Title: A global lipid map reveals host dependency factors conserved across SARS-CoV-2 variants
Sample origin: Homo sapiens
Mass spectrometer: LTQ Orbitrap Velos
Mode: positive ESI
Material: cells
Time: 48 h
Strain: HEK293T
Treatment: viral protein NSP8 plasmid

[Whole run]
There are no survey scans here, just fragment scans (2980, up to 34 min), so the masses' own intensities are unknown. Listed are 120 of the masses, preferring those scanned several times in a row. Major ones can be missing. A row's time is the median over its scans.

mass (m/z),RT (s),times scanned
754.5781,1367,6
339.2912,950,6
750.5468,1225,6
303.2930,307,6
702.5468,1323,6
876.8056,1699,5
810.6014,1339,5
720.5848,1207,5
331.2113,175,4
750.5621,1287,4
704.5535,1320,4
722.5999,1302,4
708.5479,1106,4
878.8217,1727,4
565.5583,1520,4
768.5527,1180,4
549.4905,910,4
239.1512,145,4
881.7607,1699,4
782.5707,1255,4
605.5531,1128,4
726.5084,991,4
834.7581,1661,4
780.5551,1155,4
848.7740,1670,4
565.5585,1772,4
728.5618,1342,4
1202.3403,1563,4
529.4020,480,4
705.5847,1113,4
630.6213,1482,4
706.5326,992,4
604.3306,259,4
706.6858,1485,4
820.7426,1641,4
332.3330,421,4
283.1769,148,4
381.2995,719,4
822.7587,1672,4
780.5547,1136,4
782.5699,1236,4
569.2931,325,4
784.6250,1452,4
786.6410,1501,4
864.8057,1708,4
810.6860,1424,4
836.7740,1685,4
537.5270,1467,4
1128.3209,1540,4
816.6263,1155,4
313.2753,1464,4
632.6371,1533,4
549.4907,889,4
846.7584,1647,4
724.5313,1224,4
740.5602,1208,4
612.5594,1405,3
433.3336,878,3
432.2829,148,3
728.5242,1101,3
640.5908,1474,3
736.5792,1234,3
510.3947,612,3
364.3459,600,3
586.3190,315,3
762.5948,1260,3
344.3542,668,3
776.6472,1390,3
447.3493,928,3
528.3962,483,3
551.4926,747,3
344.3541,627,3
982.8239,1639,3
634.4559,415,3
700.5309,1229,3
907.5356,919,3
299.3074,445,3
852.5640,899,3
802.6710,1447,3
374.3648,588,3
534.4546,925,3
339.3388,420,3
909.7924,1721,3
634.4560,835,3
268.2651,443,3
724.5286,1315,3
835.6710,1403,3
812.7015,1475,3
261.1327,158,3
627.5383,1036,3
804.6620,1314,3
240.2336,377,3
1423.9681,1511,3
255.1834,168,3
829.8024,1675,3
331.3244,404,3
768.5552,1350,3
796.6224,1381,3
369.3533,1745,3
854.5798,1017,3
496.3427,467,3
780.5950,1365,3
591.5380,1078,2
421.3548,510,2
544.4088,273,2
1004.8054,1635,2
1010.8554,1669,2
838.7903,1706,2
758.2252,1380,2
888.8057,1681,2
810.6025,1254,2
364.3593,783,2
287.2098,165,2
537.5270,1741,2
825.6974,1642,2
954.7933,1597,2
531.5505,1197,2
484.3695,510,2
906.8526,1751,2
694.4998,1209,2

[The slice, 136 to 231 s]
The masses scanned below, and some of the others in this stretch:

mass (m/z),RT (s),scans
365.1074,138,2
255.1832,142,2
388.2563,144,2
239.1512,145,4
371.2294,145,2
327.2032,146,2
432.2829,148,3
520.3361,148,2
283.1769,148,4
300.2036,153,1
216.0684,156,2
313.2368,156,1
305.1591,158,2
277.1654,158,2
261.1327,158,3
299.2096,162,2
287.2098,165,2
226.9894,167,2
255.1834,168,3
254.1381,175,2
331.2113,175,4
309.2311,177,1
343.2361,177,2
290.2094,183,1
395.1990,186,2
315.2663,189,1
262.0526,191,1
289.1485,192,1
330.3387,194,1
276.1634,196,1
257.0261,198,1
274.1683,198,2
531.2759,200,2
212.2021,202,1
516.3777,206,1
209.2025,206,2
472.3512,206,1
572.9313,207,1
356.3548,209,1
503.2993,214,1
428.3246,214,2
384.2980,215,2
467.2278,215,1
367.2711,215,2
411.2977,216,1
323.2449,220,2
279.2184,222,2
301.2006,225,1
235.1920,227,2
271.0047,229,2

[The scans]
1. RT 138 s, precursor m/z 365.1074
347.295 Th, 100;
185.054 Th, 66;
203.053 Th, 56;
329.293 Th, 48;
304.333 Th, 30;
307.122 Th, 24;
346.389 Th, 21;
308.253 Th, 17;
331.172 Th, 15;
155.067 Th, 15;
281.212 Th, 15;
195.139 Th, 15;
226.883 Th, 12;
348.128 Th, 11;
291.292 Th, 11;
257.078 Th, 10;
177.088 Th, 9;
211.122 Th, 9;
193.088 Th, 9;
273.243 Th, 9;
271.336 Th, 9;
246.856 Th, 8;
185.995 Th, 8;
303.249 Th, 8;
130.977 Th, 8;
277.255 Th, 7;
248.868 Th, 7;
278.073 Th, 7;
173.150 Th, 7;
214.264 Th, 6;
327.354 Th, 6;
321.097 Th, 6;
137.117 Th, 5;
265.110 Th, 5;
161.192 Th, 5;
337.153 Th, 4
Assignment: Tentative composition C12H22NaO11+. Much of the strong signal is not assigned to this ion.

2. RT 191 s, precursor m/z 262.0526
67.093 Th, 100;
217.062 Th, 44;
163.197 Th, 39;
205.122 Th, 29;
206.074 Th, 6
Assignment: Tentative composition C11H13NNaO3S+. Another ion of the same compound would help confirm this. Much of the strong signal is not assigned to this ion.

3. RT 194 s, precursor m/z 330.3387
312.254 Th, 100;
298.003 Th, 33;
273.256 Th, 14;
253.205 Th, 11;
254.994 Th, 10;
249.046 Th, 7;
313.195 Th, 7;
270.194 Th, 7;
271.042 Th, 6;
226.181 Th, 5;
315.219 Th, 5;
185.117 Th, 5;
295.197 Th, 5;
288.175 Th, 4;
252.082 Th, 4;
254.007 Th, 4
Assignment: Tentative composition C20H44NO2+. Much of the strong signal is not assigned to this ion.

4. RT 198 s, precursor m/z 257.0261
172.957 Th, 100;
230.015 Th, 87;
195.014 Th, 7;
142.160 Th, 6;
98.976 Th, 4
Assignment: Likely formula C11H10Cl2N2O ([M+H]+, ion C11H11Cl2N2O+). This scan alone may not settle the call. Estimated probability 0.76.
Assigned peaks: 98.976 C3ClN2+; 172.957 C7H3Cl2O+; 230.015 C10H10Cl2NO+

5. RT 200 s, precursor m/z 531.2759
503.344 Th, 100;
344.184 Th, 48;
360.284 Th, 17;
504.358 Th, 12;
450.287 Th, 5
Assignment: Composition C30H31N10+; not identified further. This scan alone may not settle the call. Much of the strong signal is not assigned to this ion.

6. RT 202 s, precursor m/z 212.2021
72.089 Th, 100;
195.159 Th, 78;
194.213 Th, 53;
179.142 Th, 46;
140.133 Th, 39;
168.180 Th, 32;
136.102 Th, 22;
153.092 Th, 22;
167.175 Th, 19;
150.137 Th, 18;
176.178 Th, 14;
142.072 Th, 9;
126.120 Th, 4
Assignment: Tentative composition C13H26NO+. This scan alone may not settle the call. Much of the strong signal is not assigned to this ion.

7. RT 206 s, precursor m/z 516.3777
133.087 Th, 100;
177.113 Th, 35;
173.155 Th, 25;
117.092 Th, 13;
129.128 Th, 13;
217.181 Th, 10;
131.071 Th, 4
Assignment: Tentatively CCCCCCOCCOCCOCCOCCOCCOCCOCCOCCOCCO (C24H50O10, [M+NH4]+). Estimated probability 0.62.
Ranked candidates for C24H50O10 [M+NH4]+: CCCCCCOCCOCCOCCOCCOCCOCCOCCOCCOCCO 0.62; CCC(C)CCOCCOCCOCCOCCOCCOCCOCCOCCOCCO (in silico) 0.03; other 0.35
Assigned peaks: 117.092 C6H13O2+; 129.128 C8H17O+; 131.071 C6H11O3+; 133.087 C6H13O3+; 173.155 C10H21O2+; 177.113 C8H17O4+; 217.181 C12H25O3+

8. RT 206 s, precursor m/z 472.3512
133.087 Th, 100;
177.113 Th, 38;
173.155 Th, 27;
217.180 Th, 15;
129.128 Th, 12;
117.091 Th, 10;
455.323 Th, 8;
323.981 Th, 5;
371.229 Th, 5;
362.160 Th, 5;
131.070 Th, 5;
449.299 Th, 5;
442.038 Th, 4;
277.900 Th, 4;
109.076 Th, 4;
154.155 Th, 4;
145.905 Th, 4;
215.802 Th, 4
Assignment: Tentatively CCCCCCOCCOCCOCCOCCOCCOCCOCCOCCO (C22H46O9, [M+NH4]+). Estimated probability 0.64. Class: Organooxygen compounds.
Ranked candidates for C22H46O9 [M+NH4]+: CCCCCCOCCOCCOCCOCCOCCOCCOCCOCCO 0.64; CCC(C)CCOCCOCCOCCOCCOCCOCCOCCOCCO 0.08; other 0.28
Assigned peaks: 117.091 C6H13O2+; 129.128 C8H17O+; 131.070 C6H11O3+; 133.087 C6H13O3+; 173.155 C10H21O2+; 177.113 C8H17O4+; 217.180 C12H25O3+; 371.229 C16H35O9+; 455.323 C22H47O9+

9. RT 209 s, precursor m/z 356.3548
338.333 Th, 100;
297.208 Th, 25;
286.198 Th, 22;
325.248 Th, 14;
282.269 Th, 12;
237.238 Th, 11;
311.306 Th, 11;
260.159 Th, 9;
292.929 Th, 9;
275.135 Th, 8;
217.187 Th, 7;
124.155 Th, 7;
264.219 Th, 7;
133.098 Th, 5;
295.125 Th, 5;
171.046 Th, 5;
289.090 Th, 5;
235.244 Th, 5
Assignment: Tentative composition C22H46NO2+. This scan alone may not settle the call. Much of the strong signal is not assigned to this ion.

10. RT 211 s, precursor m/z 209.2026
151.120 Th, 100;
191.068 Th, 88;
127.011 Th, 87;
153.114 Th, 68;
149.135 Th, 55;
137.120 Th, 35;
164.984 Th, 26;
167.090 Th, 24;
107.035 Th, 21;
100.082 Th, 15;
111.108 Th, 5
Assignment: Tentative composition C13H25N2+. This scan alone may not settle the call. Much of the strong signal is not assigned to this ion.

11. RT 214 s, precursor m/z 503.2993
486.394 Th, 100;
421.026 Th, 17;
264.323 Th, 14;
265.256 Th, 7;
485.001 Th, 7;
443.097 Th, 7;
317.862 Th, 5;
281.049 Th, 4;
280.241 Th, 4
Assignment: Tentative composition C24H43N2O9+. Another ion of the same compound would help confirm this. Much of the strong signal is not assigned to this ion.

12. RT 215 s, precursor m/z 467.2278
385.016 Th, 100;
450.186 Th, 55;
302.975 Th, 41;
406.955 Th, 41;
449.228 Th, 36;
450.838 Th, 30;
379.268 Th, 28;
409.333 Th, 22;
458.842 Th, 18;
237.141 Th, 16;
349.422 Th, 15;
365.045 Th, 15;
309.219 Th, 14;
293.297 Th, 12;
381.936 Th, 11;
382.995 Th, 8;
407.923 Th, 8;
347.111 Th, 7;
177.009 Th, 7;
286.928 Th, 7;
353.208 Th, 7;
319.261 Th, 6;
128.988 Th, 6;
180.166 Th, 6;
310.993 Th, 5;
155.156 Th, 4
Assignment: Tentative composition C22H36NaO9+. Another ion of the same compound would help confirm this. Much of the strong signal is not assigned to this ion.

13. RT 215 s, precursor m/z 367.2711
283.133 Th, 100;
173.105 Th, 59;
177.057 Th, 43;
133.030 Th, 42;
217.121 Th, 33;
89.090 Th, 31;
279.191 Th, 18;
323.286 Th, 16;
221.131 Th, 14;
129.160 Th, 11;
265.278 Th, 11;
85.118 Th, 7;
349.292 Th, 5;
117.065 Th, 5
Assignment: Composition C18H39O7+; not identified further. This scan alone may not settle the call. Much of the strong signal is not assigned to this ion.

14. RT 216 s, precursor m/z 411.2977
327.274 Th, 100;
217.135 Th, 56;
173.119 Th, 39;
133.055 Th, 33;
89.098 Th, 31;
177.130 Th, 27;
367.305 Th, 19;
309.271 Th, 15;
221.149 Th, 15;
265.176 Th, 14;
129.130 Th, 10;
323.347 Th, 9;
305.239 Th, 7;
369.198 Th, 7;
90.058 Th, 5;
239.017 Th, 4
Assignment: Composition C20H43O8+; not identified further. This scan alone may not settle the call. Much of the strong signal is not assigned to this ion.

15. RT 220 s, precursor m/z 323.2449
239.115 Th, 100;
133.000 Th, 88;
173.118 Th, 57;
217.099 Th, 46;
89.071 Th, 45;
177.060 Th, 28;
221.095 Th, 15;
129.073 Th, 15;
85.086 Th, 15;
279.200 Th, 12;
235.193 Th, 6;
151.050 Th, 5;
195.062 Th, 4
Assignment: Composition C16H35O6+; not identified further. This scan alone may not settle the call. Much of the strong signal is not assigned to this ion.

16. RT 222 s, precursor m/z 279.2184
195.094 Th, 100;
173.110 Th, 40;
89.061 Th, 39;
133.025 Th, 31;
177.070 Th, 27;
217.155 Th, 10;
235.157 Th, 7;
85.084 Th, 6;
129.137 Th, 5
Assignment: Composition C14H31O5+; not identified further. This scan alone may not settle the call. Much of the strong signal is not assigned to this ion.

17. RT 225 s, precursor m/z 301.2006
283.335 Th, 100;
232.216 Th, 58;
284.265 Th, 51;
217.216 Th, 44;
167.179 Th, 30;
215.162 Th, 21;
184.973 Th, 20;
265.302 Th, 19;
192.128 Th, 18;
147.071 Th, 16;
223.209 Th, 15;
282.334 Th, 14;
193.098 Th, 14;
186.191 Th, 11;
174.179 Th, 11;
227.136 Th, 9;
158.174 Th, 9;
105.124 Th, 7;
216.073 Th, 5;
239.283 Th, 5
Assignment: Tentative composition C14H30NaO5+. Another ion of the same compound would help confirm this. Much of the strong signal is not assigned to this ion.

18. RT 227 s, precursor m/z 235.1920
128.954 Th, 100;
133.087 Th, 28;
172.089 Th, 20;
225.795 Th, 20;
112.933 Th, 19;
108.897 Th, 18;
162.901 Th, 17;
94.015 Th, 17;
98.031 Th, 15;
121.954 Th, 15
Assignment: Tentative composition C12H27O4+. This scan alone may not settle the call.

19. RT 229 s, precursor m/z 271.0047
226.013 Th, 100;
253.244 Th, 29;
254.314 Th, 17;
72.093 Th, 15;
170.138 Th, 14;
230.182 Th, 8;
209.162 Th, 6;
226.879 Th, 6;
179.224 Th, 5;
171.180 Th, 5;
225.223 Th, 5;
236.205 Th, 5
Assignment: Likely inorganic or metal-containing ion. This scan alone may not settle the call. Estimated probability 0.78.

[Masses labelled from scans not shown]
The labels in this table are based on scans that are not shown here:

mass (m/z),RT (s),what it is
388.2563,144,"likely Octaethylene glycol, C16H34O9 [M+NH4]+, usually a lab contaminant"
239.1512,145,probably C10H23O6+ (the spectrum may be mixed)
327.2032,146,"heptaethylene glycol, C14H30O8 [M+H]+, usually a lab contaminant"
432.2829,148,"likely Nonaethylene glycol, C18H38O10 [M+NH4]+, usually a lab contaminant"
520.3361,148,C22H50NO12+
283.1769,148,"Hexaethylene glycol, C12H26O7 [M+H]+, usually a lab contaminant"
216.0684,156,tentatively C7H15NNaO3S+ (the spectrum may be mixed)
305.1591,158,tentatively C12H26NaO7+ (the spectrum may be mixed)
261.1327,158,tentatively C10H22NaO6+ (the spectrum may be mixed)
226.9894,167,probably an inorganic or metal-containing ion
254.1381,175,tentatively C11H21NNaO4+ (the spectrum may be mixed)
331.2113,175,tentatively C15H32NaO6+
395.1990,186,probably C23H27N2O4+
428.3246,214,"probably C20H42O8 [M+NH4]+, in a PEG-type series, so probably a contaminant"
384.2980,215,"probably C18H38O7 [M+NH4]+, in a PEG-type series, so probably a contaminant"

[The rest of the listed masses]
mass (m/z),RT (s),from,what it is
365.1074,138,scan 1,tentatively C12H22NaO11+ (the spectrum may be mixed)
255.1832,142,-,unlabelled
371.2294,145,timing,"probably [M+H]+ of the molecule that gives 388.2563 (likely Octaethylene glycol), usually a lab contaminant"
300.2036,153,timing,"probably [M+NH4]+ of the molecule that gives 283.1769 (Hexaethylene glycol), usually a lab contaminant"
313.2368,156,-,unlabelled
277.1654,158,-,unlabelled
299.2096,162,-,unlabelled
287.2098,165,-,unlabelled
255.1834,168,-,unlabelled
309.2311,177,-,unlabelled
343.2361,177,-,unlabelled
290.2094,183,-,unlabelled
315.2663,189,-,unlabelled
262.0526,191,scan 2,tentatively C11H13NNaO3S+ (the spectrum may be mixed)
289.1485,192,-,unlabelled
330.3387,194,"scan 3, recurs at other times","tentatively C20H44NO2+ (the spectrum may be mixed) (perhaps background, or a peak's tail)"
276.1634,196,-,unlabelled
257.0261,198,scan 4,probably C11H10Cl2N2O [M+H]+
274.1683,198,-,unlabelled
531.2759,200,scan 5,probably C30H31N10+ (the spectrum may be mixed)
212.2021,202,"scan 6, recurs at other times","tentatively C13H26NO+ (the spectrum may be mixed) (perhaps background, or a peak's tail)"
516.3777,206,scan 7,"tentatively CCCCCCOCCOCCOCCOCCOCCOCCOCCOCCOCCO, C24H50O10 [M+NH4]+, usually a lab contaminant"
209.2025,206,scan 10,tentatively C13H25N2+ (the spectrum may be mixed)
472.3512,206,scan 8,"tentatively CCCCCCOCCOCCOCCOCCOCCOCCOCCOCCO, C22H46O9 [M+NH4]+, usually a lab contaminant"
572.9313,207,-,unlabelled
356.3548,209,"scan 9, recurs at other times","tentatively C22H46NO2+ (the spectrum may be mixed) (perhaps background, or a peak's tail)"
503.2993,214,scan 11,tentatively C24H43N2O9+ (the spectrum may be mixed)
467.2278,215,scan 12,tentatively C22H36NaO9+ (the spectrum may be mixed)
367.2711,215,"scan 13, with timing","probably [M+H]+ of the molecule that gives 384.2980 (C18H38O7), in a PEG-type series, so probably a contaminant"
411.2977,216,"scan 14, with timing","probably [M+H]+ of the molecule that gives 428.3246 (C20H42O8), in a PEG-type series, so probably a contaminant"
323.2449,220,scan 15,"probably C16H35O6+ (the spectrum may be mixed), in a PEG-type series, so probably a contaminant"
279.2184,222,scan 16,"probably C14H31O5+ (the spectrum may be mixed), in a PEG-type series, so probably a contaminant"
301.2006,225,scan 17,tentatively C14H30NaO5+ (the spectrum may be mixed)
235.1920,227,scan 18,"tentatively C12H27O4+, in a PEG-type series, so probably a contaminant"
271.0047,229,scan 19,probably an inorganic or metal-containing ion

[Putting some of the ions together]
- At 144 s, 2 masses probably come from one molecule, likely Octaethylene glycol (C16H34O9), usually a lab contaminant: 388.2563 [M+NH4]+ and 371.2294 [M+H]+.
- At 148 s, 2 masses probably come from one molecule, Hexaethylene glycol (C12H26O7), usually a lab contaminant: 283.1769 [M+H]+ and 300.2036 [M+NH4]+.
- At 214 s, 2 masses probably come from one molecule, C20H42O8, in a PEG-type series, so probably a contaminant: 428.3246 [M+NH4]+ and 411.2977 [M+H]+.
- At 215 s, 2 masses probably come from one molecule, C18H38O7, in a PEG-type series, so probably a contaminant: 384.2980 [M+NH4]+ and 367.2711 [M+H]+.